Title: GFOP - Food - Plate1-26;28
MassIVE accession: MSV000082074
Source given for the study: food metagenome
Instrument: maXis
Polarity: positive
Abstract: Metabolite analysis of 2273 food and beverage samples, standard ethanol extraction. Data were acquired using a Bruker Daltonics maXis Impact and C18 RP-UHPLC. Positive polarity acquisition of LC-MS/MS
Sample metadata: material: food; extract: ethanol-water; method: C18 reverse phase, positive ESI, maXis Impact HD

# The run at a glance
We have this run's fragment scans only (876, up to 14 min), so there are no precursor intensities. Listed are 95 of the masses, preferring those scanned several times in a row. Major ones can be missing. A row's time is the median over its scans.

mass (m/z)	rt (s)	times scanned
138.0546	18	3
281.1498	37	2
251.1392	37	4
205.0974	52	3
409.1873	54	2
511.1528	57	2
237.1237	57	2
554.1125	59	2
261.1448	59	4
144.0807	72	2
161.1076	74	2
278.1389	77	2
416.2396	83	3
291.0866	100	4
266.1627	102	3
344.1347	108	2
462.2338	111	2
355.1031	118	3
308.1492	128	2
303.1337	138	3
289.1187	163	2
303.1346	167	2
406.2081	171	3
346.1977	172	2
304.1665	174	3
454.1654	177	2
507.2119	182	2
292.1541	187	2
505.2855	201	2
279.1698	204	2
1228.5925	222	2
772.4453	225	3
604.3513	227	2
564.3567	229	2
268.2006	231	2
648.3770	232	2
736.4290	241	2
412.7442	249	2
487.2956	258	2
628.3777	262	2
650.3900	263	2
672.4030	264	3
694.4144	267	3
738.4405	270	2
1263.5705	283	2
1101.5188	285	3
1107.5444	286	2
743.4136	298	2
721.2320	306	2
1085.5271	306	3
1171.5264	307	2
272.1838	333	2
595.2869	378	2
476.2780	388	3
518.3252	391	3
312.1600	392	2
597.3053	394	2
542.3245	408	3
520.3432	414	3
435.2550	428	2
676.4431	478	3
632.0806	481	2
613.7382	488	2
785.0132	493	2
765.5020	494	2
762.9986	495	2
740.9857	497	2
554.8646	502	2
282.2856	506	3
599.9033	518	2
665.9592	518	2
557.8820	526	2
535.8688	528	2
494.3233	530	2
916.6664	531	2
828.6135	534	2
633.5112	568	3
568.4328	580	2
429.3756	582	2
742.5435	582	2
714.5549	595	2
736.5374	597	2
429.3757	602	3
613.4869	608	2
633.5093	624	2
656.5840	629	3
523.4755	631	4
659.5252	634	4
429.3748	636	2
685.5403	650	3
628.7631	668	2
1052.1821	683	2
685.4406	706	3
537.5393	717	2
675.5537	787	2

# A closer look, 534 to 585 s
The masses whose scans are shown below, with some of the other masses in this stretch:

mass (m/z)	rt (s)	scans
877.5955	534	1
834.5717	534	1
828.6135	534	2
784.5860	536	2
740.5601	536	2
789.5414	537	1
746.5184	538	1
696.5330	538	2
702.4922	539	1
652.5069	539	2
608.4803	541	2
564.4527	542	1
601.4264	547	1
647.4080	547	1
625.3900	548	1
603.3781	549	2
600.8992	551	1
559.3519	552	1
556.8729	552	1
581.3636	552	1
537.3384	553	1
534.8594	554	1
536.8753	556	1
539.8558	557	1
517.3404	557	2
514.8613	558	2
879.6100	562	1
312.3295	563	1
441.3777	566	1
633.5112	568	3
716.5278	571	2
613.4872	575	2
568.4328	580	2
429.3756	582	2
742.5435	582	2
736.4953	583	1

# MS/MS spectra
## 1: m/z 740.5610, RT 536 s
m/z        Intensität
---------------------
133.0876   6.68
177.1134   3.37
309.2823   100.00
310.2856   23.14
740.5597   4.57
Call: Tentative composition C38H78NO12+. This scan alone may not settle the call. Some main peaks are unassigned, so the spectrum may be mixed.

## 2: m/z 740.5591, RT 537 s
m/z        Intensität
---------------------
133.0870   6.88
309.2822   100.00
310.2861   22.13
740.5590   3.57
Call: Tentative composition C38H78NO12+. This scan alone may not settle the call. Some main peaks are unassigned, so the spectrum may be mixed.

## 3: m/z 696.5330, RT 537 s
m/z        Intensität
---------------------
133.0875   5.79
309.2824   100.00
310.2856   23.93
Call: Tentative composition C36H74NO11+. Some main peaks are unassigned, so the spectrum may be mixed.

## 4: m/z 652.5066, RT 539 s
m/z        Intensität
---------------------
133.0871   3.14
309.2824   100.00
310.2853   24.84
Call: Tentative composition C34H70NO10+. This scan alone may not settle the call. Some main peaks are unassigned, so the spectrum may be mixed.

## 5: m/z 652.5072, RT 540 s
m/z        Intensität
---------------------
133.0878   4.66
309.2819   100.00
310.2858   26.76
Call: Likely formula C34H66O10 ([M+NH4]+, ion C34H70NO10+). This scan alone may not settle the call.
Fragment ions: m/z 309.2819 C20H37O2+
Possible structures for C34H66O10 [M+NH4]+ (probability): CCCCCCCCC=CCCCCCCCC(=O)OCCOCCOCCOCCOCCOCCOCCOCCO 0.42 | not listed 0.58

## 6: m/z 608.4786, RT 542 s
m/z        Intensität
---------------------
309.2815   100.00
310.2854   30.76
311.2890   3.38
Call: Likely formula C32H62O9 ([M+NH4]+, ion C32H66NO9+). Class: Fatty Acyls.
Fragment ions: m/z 309.2815 C20H37O2+
Possible structures for C32H62O9 [M+NH4]+ (probability): CCCCCCCCC=CCCCCCCCC(=O)OCCOCCOCCOCCOCCOCCOCCO (in silico) 0.17 | not listed 0.83

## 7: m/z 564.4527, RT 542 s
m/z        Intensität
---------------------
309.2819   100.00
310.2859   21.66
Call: Likely CCCCCCCCC=CCCCCCCCC(=O)OCCOCCOCCOCCOCCOCCO or a close isomer (C30H58O8, [M+NH4]+). Class: Fatty Acyls.
Fragment ions: m/z 309.2819 C20H37O2+

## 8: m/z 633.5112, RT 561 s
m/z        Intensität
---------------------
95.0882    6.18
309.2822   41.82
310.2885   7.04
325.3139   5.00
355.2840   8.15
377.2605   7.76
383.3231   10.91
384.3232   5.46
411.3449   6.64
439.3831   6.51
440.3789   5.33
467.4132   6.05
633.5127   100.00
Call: Tentative composition C37H70NaO6+. This scan alone may not settle the call.

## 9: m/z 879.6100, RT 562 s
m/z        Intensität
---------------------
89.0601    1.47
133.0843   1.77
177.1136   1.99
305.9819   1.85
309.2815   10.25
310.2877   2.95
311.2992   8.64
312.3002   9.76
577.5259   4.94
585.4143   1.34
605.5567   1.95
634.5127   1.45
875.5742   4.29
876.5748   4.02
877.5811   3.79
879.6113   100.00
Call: Tentative composition C44H88NaO15+. This ion alone may not settle the call.
Fragment ions: m/z 89.0601 C4H9O2+ | m/z 133.0843 C6H13O3+ | m/z 177.1136 C8H17O4+ | m/z 309.2815 C20H37O2+ | m/z 585.4143 C29H61O11+

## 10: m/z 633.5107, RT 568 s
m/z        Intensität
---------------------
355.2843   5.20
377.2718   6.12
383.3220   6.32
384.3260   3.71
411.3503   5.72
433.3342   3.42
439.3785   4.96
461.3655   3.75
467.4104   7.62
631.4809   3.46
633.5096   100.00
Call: Tentative composition C37H70NaO6+. This scan alone may not settle the call.
Fragment ions: m/z 411.3503 C25H47O4+ | m/z 633.5096 C37H70NaO6+ precursor

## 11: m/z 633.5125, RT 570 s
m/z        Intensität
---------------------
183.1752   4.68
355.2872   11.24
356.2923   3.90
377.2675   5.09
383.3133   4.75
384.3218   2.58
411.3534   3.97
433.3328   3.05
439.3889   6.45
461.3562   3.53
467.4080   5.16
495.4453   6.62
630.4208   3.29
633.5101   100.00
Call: Tentative composition C37H70NaO6+.
Fragment ions: m/z 183.1752 C12H23O+ | m/z 355.2872 C21H39O4+ | m/z 377.2675 C21H38NaO4+ | m/z 433.3328 C25H46NaO4+ | m/z 439.3889 C29H52NaO+ | m/z 461.3562 C27H50NaO4+ | m/z 495.4453 C31H59O4+ | m/z 633.5101 C37H70NaO6+ precursor

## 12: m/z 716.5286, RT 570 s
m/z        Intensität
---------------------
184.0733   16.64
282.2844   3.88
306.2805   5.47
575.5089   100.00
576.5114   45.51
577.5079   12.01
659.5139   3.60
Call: Tentative composition C39H75NO8P+. This scan alone may not settle the call.

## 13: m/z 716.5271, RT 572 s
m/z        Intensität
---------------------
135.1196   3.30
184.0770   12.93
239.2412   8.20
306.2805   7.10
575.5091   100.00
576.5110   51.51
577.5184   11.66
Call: The ion is C39H75NO8P+.

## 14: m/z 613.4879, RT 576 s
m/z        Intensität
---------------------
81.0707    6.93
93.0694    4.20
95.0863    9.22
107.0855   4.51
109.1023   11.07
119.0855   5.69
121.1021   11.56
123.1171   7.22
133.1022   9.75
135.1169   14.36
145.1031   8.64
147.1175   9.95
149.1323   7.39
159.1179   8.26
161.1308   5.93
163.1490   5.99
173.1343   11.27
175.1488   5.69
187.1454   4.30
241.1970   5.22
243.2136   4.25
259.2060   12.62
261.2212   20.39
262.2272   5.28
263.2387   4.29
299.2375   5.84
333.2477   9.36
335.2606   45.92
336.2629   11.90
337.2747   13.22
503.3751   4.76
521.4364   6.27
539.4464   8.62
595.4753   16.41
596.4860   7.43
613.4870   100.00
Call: Likely formula C39H64O5 ([M+H]+, ion C39H65O5+). Class: Glycerolipids.
Fragment ions: m/z 81.0707 C6H9+ | m/z 93.0694 C7H9+ | m/z 95.0863 C7H11+ | m/z 107.0855 C8H11+ | m/z 109.1023 C8H13+ | m/z 119.0855 C9H11+ | m/z 121.1021 C9H13+ | m/z 123.1171 C9H15+ | m/z 133.1022 C10H13+ | m/z 135.1169 C10H15+ | m/z 147.1175 C11H15+ | m/z 149.1323 C11H17+ | m/z 159.1179 C12H15+ | m/z 161.1308 C12H17+ | m/z 163.1490 C12H19+ | m/z 173.1343 C13H17+ | m/z 175.1488 C13H19+ | m/z 241.1970 C18H25+ | m/z 259.2060 C18H27O+ | m/z 261.2212 C18H29O+ | m/z 263.2387 C18H31O+ | m/z 299.2375 C21H31O+ | m/z 335.2606 C21H35O3+ | m/z 337.2747 C21H37O3+ | m/z 503.3751 C31H51O5+ | m/z 521.4364 C36H57O2+ | m/z 539.4464 C36H59O3+ | m/z 595.4753 C39H63O4+ | m/z 613.4870 C39H65O5+ precursor

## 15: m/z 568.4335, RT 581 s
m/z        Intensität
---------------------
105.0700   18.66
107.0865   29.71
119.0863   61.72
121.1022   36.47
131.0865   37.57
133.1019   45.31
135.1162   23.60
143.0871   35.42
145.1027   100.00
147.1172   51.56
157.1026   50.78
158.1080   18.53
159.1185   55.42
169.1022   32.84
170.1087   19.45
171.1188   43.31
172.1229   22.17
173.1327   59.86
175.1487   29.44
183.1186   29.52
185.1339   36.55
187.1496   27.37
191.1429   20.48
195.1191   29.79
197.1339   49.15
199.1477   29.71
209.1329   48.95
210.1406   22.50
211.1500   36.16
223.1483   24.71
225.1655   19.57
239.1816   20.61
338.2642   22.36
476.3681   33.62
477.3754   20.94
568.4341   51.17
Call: By mass alone: 121.1022 C9H13+, 107.0865 C8H11+. Tentative formulas, best first: C29H63NO7P+ 0.14.

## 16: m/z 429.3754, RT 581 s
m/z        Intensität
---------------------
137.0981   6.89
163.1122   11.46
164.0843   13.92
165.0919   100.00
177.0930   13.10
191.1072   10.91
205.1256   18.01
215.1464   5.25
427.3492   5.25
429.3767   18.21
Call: The ion is C29H49O2+. Class: Prenol lipids.
Fragment ions: m/z 163.1122 C11H15O+ | m/z 165.0919 C10H13O2+ | m/z 191.1072 C12H15O2+ | m/z 429.3767 C29H49O2+ precursor
Possible structures for C29H48O2 [M+H]+ (probability): Cc1c(C)c2c(c(C)c1O)CCC(C)(C=CCC(C)CCCC(C)CCCC(C)C)O2 0.26 | not listed 0.74

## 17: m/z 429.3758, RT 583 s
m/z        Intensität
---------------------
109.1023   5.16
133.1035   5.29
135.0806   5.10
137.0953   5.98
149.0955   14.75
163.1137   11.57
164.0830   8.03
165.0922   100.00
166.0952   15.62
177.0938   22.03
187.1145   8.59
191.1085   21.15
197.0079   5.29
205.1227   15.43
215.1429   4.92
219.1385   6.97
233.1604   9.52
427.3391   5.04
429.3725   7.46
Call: Tentative composition C29H49O2+. Class: Prenol lipids.
Fragment ions: m/z 109.1023 C8H13+ | m/z 135.0806 C9H11O+ | m/z 137.0953 C9H13O+ | m/z 149.0955 C10H13O+ | m/z 165.0922 C10H13O2+ | m/z 191.1085 C12H15O2+ | m/z 205.1227 C13H17O2+ | m/z 215.1429 C15H19O+ | m/z 219.1385 C14H19O2+ | m/z 429.3725 C29H49O2+ precursor
Possible structures for C29H48O2 [M+H]+ (probability): C=C(C)CCCC(C)CCCC(C)CCCC1(C)CCc2c(C)c(O)c(C)c(C)c2O1 0.24 | not listed 0.76

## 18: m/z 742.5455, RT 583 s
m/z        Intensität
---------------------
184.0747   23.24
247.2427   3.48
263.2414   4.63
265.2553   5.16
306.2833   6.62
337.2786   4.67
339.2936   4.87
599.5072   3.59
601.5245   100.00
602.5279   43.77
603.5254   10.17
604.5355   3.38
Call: The ion is C41H77NO8P+.

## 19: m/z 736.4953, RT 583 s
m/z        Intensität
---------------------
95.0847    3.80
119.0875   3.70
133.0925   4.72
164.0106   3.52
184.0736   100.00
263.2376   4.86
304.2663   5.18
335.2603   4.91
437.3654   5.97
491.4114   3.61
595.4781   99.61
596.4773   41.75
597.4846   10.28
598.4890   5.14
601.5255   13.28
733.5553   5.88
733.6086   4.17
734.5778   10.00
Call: The ion is C41H71NO8P+. Class: Glycerophospholipids.
Fragment ions: m/z 263.2376 C18H31O+ | m/z 304.2663 C20H34NO+ | m/z 596.4773 C35H67NO4P+

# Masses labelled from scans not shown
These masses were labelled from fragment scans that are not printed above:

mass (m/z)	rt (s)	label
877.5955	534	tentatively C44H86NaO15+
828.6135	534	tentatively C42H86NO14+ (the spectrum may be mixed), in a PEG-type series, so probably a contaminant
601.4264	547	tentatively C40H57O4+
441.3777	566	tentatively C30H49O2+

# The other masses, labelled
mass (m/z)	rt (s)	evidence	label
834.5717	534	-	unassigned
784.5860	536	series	probably a PEG-type polymer or detergent, in a series 44.026 Da apart in neutral mass
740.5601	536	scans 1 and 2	tentatively C38H78NO12+ (the spectrum may be mixed), in a PEG-type series, so probably a contaminant
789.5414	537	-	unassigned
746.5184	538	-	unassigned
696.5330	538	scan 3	tentatively C36H74NO11+ (the spectrum may be mixed), in a PEG-type series, so probably a contaminant
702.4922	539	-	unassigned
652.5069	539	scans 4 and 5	probably C34H66O10 [M+NH4]+, in a PEG-type series, so probably a contaminant
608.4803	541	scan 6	probably C32H62O9 [M+NH4]+, in a PEG-type series, so probably a contaminant
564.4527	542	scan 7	likely CCCCCCCCC=CCCCCCCCC(=O)OCCOCCOCCOCCOCCOCCO or an isomer, C30H58O8 [M+NH4]+, usually a lab contaminant
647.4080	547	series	probably a PEG-type polymer or detergent, in a series 44.026 Da apart in neutral mass
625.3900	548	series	probably a PEG-type polymer or detergent, in a series 44.026 Da apart in neutral mass
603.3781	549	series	probably a PEG-type polymer or detergent, in a series 44.026 Da apart in neutral mass
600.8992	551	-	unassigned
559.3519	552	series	probably a PEG-type polymer or detergent, in a series 44.026 Da apart in neutral mass
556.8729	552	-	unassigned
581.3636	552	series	probably a PEG-type polymer or detergent, in a series 44.026 Da apart in neutral mass
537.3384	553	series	probably a PEG-type polymer or detergent, in a series 44.026 Da apart in neutral mass
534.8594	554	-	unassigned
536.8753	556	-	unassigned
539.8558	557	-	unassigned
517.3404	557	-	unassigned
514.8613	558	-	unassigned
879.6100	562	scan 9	tentatively C44H88NaO15+
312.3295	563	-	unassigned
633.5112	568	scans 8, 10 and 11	tentatively C37H70NaO6+
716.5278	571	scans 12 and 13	tentatively C39H75NO8P+
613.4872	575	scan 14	probably C39H64O5 [M+H]+
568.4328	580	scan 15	unassigned
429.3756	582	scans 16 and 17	C29H49O2+
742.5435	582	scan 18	probably C41H77NO8P+
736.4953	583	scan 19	C41H71NO8P+